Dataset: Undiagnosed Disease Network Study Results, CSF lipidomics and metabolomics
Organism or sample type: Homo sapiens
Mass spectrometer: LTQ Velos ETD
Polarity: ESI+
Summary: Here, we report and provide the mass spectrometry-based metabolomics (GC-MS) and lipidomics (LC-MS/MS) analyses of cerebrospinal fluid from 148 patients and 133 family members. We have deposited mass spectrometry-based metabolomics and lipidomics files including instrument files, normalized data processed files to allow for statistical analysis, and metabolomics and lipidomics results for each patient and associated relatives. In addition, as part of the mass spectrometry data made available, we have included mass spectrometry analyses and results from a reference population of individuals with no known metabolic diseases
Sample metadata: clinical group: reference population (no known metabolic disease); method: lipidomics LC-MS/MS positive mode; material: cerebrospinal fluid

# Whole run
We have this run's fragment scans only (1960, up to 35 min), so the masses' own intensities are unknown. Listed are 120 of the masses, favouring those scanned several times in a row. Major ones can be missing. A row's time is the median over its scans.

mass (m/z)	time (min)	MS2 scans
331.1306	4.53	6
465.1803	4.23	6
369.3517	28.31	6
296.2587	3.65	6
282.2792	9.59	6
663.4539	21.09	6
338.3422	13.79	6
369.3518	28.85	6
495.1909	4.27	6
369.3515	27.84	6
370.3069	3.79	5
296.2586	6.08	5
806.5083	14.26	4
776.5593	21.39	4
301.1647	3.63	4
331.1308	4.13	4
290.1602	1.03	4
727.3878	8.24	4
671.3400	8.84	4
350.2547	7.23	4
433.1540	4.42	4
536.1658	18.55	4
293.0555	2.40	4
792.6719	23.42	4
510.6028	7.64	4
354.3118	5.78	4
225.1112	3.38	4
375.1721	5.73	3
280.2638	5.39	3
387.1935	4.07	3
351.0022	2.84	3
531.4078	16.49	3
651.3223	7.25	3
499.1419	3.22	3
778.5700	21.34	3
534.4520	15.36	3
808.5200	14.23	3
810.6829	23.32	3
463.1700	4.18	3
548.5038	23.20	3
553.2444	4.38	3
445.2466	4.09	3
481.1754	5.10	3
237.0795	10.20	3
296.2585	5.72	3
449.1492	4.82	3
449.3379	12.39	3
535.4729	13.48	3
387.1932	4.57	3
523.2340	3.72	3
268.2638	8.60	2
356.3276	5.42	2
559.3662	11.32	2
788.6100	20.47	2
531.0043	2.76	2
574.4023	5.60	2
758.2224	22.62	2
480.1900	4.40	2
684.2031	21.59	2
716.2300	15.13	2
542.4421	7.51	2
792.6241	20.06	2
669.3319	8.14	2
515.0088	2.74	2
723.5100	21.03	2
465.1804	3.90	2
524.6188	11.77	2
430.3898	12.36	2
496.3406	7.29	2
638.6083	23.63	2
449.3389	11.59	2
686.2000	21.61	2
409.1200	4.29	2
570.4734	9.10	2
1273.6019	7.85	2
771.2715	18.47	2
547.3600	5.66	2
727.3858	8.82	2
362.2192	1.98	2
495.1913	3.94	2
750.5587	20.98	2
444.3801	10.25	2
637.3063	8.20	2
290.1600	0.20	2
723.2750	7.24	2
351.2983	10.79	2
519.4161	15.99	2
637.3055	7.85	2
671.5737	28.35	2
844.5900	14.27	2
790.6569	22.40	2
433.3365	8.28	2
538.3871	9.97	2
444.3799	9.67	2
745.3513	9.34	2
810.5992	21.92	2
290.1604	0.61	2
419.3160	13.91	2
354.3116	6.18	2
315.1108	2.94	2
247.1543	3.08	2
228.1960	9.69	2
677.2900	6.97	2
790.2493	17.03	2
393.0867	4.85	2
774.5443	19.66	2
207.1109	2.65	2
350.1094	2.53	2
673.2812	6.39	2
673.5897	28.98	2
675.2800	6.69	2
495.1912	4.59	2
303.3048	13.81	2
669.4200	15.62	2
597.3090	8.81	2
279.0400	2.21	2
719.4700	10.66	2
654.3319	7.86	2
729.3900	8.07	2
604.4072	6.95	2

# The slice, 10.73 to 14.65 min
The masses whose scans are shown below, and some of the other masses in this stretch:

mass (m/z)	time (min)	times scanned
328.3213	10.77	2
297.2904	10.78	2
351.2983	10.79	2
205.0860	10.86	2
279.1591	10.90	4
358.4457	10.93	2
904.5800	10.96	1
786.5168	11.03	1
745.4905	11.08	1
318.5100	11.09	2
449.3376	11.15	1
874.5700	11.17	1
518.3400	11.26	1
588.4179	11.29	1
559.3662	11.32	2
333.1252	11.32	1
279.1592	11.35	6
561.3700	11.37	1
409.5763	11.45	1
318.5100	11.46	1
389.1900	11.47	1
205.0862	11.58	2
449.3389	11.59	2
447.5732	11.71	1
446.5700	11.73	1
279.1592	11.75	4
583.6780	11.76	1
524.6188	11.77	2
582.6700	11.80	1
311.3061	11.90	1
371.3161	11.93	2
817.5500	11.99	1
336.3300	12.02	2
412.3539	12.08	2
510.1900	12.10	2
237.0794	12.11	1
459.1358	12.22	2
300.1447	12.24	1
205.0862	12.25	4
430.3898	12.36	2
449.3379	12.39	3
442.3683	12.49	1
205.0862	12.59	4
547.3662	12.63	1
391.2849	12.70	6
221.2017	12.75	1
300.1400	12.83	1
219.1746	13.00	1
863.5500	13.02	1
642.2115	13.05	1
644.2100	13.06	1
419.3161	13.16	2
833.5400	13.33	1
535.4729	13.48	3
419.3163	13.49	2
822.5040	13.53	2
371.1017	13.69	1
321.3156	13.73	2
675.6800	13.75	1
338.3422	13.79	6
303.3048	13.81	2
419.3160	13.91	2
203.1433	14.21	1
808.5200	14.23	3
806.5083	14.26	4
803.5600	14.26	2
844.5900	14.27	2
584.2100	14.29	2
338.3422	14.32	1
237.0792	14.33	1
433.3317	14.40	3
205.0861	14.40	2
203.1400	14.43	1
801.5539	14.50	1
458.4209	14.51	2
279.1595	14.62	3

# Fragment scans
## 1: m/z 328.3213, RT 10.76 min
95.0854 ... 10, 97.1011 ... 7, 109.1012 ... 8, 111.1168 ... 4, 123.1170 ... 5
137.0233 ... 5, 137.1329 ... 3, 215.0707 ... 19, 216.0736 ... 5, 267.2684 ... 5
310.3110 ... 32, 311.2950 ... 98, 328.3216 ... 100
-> [M+H]+ of C20H41NO2; probably NAE 18:0, CCCCCCCCCCCCCCCCCC(=O)NCCO or a near isomer. Likely class: Organonitrogen compounds.
Assigned peaks: 328.3216 = precursor; 311.2950 = C20H39O2+ (loss of NH3); 310.3110 = C20H40NO+ (loss of H2O); 267.2684 = C18H35O+ (loss of C2H7NO); 123.1170 = C9H15+; 109.1012 = C8H13+; 97.1011 = C7H13+; 95.0854 = C7H11+

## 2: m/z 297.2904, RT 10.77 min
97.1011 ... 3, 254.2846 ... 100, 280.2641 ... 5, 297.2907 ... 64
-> [M+H]+ of C18H36N2O; a weak lead is [(Z)-heptadec-8-enyl]urea, CCCCCCCCC=CCCCCCCCNC(N)=O or something close to it. Likely class: Carboximidic acids and derivatives.
Assigned peaks: 297.2907 = precursor; 280.2641 = C18H34NO+ (loss of NH3); 254.2846 = C17H36N+ (loss of HNCO)

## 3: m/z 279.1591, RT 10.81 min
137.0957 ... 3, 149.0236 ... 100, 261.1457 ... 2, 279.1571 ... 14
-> [M+H]+ of C16H22O4; a weak lead is Dibutyl phthalate, CCCCOC(=O)c1ccccc1C(=O)OCCCC or something close to it. Likely class: Benzene and substituted derivatives.
Assigned peaks: 279.1571 = precursor; 149.0236 = C8H5O3+

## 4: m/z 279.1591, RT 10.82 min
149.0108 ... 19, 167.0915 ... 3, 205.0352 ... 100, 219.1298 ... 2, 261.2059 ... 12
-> Composition C16H23O4+; not identified further. This scan alone may not settle the call. Much of the strong signal is not assigned to this ion.

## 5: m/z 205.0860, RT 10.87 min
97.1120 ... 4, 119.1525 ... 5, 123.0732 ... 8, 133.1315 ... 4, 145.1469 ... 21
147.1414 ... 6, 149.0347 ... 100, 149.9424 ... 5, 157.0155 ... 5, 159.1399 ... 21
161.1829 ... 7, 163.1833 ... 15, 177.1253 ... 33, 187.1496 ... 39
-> Tentative composition C12H13O3+. This scan alone may not settle the call. Much of the strong signal is not assigned to this ion.

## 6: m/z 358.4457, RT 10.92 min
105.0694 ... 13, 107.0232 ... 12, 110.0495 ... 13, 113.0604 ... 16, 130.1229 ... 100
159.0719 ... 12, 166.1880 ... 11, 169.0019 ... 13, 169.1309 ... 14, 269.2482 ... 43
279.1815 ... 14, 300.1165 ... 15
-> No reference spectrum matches. No confident formula. Low-mass fragments fit 130.1229 C7H16NO+, 113.0604 C6H9O2+, 105.0694 C8H9+.

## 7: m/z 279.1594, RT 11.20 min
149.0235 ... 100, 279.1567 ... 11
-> [M+H]+ of C16H22O4; a weak lead is Dibutyl phthalate, CCCCOC(=O)c1ccccc1C(=O)OCCCC or something close to it. Likely class: Benzene and substituted derivatives.
Assigned peaks: 279.1567 = precursor; 149.0235 = C8H5O3+

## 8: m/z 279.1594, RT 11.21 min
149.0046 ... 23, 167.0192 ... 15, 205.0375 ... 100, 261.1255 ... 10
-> Tentative composition C16H23O4+. This scan alone may not settle the call. Much of the strong signal is not assigned to this ion.

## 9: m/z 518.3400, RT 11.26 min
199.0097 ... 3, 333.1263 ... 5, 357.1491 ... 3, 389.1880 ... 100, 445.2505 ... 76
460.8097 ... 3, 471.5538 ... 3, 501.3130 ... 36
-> Tentative composition C30H49NO4P+. This ion alone may not settle the call.
Assigned peaks: 501.3130 = C30H46O4P+ (loss of NH3); 445.2505 = C26H38O4P+ (loss of C4H11N); 389.1880 = C22H30O4P+; 333.1263 = C18H22O4P+

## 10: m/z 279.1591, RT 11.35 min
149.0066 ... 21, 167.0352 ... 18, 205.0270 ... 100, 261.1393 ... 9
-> Composition C16H23O4+; not identified further. This scan alone may not settle the call. Much of the strong signal is not assigned to this ion.

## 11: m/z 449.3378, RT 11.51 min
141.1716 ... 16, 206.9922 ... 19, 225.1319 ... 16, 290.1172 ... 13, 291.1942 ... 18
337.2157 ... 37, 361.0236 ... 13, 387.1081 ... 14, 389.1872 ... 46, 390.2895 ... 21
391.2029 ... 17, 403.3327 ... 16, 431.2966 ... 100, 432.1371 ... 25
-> Tentative composition C26H45N2O4+. This scan alone may not settle the call. Much of the strong signal is not assigned to this ion.

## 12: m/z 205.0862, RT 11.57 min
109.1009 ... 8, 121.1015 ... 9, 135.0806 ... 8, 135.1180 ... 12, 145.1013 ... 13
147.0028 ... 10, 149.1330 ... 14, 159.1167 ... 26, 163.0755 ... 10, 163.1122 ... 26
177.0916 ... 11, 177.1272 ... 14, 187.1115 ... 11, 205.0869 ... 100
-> Tentative composition C12H13O3+. This scan alone may not settle the call.

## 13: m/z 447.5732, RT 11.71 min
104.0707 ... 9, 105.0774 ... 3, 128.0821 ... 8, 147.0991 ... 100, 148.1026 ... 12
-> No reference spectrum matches. No confident formula. Low-mass fragments fit 128.0821 C5H10N3O+, 104.0707 C4H10NO2+.

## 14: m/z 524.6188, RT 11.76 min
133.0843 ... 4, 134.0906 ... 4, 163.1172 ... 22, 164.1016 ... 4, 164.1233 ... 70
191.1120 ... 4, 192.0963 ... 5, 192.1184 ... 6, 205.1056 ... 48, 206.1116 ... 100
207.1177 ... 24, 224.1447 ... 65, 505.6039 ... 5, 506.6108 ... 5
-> Reads as inorganic or metal-containing ion. This scan alone may not settle the call.

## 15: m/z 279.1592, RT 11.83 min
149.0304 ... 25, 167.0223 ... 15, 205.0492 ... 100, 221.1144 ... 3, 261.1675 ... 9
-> Composition C16H23O4+; not identified further. This scan alone may not settle the call. Much of the strong signal is not assigned to this ion.

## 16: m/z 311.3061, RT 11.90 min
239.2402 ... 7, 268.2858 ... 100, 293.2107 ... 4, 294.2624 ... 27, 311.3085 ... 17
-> Tentative composition C19H39N2O+. This scan alone may not settle the call.

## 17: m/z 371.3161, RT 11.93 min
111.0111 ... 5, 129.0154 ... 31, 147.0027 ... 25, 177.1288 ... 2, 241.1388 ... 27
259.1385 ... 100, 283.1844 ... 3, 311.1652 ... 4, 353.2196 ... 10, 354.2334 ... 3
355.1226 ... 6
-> Composition C22H43O4+; not identified further. This scan alone may not settle the call. Much of the strong signal is not assigned to this ion.

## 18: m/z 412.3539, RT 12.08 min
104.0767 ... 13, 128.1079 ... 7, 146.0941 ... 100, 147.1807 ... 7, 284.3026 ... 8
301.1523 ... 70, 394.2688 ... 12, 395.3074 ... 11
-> Composition C23H46N3O3+; not identified further. This scan alone may not settle the call.

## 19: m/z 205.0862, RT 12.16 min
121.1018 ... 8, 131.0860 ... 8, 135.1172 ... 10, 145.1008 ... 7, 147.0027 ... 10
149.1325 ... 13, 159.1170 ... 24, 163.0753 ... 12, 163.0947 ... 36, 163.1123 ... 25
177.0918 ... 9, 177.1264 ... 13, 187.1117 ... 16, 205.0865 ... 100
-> Tentative composition C12H13O3+. This scan alone may not settle the call.

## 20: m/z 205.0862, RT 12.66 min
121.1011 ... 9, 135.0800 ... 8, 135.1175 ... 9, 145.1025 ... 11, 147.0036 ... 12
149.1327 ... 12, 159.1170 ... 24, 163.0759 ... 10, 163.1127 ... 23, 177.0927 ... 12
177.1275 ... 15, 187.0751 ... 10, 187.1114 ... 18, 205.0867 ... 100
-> Tentative composition C12H13O3+. This scan alone may not settle the call.

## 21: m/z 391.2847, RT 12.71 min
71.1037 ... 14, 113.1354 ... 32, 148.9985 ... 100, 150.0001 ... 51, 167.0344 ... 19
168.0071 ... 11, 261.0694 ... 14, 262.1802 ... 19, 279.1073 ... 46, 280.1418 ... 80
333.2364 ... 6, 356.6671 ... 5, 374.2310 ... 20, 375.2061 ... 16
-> Tentative composition C24H39O4+. Much of the strong signal is not assigned to this ion.

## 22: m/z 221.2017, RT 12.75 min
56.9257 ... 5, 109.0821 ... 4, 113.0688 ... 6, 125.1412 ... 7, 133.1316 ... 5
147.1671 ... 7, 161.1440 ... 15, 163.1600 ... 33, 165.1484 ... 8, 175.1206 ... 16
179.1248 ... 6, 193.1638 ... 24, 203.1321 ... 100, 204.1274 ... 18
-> Tentative composition C14H25N2+. This scan alone may not settle the call.

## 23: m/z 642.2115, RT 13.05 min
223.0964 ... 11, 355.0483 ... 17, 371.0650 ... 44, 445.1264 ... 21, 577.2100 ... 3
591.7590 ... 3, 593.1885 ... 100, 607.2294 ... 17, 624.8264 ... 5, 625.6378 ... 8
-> Reads as siloxane background ion. This scan alone may not settle the call.

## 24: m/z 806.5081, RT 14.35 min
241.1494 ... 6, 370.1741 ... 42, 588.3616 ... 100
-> Tentative composition C48H69N3NaO6+. This scan alone may not settle the call.

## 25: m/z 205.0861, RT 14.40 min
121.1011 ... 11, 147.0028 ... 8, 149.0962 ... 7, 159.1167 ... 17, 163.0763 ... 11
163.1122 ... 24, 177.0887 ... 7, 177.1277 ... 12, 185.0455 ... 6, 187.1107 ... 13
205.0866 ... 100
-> Tentative composition C12H13O3+. This scan alone may not settle the call.

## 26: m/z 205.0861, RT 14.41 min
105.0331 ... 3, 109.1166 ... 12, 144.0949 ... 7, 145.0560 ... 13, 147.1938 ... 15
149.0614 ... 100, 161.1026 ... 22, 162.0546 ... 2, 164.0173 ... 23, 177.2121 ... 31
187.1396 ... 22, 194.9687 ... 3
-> Composition C12H13O3+; not identified further. This scan alone may not settle the call. Much of the strong signal is not assigned to this ion.

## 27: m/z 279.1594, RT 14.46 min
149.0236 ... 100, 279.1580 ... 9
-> [M+H]+ of C16H22O4; a weak lead is Dibutyl phthalate, CCCCOC(=O)c1ccccc1C(=O)OCCCC or something close to it.
Assigned peaks: 279.1580 = precursor; 149.0236 = C8H5O3+

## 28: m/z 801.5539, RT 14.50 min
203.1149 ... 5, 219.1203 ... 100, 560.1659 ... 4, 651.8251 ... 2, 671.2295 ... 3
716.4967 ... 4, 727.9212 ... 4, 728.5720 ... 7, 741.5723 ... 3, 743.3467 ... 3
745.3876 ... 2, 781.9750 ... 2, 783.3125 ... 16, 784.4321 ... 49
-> Tentative composition C48H73N4O6+. This ion alone may not settle the call.

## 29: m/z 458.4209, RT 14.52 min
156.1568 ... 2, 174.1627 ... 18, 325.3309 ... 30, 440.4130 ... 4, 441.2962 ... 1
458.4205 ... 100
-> Tentative composition C27H56NO4+. This scan alone may not settle the call.

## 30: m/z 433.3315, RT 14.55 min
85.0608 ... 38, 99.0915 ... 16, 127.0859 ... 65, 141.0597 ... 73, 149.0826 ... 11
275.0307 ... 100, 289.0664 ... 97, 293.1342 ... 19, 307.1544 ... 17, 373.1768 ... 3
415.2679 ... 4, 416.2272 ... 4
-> Tentative composition C27H45O4+. This scan alone may not settle the call. Much of the strong signal is not assigned to this ion.

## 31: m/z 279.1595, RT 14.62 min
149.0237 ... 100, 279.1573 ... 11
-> Ion C16H23O4+, likely [M+H]+ of C16H22O4; structure open.
Possible structures for C16H22O4 [M+H]+ (probability): Dibutyl phthalate, CCCCOC(=O)c1ccccc1C(=O)OCCCC 30%; Diisobutyl phthalate, CC(C)COC(=O)c1ccccc1C(=O)OCC(C)C 7%; Octyl hydrogen phthalate, CCCCCCCCOC(=O)c1ccccc1C(=O)O 7%; none of these 56%
Assigned peaks: 279.1573 = precursor; 149.0237 = C8H5O3+

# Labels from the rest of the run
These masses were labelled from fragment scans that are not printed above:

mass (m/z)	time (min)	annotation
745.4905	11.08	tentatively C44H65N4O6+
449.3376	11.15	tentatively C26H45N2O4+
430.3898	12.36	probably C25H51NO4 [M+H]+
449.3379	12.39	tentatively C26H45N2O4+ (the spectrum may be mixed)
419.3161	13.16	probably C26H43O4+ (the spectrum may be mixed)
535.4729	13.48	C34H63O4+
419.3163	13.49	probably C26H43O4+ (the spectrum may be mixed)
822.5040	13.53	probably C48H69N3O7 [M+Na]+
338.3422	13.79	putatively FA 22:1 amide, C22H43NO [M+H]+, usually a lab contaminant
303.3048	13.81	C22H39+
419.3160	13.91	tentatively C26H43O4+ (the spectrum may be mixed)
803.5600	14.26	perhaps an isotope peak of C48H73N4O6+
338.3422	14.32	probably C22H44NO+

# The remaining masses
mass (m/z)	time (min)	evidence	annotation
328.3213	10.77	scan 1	likely NAE 18:0 or an isomer, C20H41NO2 [M+H]+
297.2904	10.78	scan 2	tentatively [(Z)-heptadec-8-enyl]urea or an isomer, C18H36N2O [M+H]+
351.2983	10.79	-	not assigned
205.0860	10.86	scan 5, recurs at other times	tentatively C12H13O3+ (the spectrum may be mixed) (perhaps background, or a peak's tail)
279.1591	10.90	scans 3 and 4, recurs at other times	tentatively Dibutyl phthalate or an isomer, C16H22O4 [M+H]+, usually a lab contaminant (perhaps background, or a peak's tail)
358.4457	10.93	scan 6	not assigned
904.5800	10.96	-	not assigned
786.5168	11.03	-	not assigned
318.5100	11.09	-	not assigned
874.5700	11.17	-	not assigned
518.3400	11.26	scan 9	tentatively C30H49NO4P+
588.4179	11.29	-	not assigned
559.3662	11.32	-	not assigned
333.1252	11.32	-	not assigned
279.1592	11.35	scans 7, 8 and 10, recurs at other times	tentatively Dibutyl phthalate or an isomer, C16H22O4 [M+H]+, usually a lab contaminant (perhaps background, or a peak's tail)
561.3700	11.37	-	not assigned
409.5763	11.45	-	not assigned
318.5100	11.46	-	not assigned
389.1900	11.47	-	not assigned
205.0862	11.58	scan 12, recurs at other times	tentatively C12H13O3+ (perhaps background, or a peak's tail)
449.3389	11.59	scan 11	tentatively C26H45N2O4+ (the spectrum may be mixed)
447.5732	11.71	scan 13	not assigned
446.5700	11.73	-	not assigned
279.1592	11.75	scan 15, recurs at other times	probably C16H23O4+ (the spectrum may be mixed) (perhaps background, or a peak's tail)
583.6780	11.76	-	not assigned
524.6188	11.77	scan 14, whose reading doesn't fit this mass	not assigned
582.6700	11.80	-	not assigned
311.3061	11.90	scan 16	tentatively C19H39N2O+
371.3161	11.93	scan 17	probably C22H43O4+ (the spectrum may be mixed)
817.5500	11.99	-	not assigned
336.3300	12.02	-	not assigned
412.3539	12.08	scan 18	probably C23H46N3O3+
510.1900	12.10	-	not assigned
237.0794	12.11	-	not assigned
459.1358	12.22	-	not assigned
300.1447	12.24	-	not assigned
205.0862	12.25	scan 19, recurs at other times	tentatively C12H13O3+ (perhaps background, or a peak's tail)
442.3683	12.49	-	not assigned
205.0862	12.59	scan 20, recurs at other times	tentatively C12H13O3+ (perhaps background, or a peak's tail)
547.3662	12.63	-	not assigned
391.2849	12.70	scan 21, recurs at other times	tentatively C24H39O4+ (the spectrum may be mixed) (perhaps background, or a peak's tail)
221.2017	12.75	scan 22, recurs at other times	tentatively C14H25N2+ (perhaps background, or a peak's tail)
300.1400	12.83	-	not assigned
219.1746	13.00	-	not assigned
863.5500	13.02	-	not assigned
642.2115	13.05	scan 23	probably a siloxane background ion
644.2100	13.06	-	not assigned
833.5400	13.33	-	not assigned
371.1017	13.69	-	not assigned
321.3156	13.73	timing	probably [M+H-NH3]+ of the molecule that gives 338.3422 (putatively FA 22:1 amide), usually a lab contaminant
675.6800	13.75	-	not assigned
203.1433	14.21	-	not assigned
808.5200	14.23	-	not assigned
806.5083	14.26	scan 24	tentatively C48H69N3NaO6+
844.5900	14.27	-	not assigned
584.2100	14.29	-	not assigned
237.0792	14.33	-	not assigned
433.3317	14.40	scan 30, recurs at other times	tentatively C27H45O4+ (the spectrum may be mixed) (perhaps background, or a peak's tail)
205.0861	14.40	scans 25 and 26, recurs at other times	tentatively C12H13O3+ (perhaps background, or a peak's tail)
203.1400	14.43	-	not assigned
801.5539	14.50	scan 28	tentatively C48H73N4O6+
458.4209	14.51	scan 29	tentatively C27H56NO4+
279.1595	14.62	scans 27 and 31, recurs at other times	tentatively Dibutyl phthalate or an isomer, C16H22O4 [M+H]+, usually a lab contaminant (perhaps background, or a peak's tail)

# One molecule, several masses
- At 13.79 min, 2 masses probably come from one molecule, putatively FA 22:1 amide (C22H43NO), usually a lab contaminant: 338.3422 [M+H]+ and 321.3156 [M+H-NH3]+.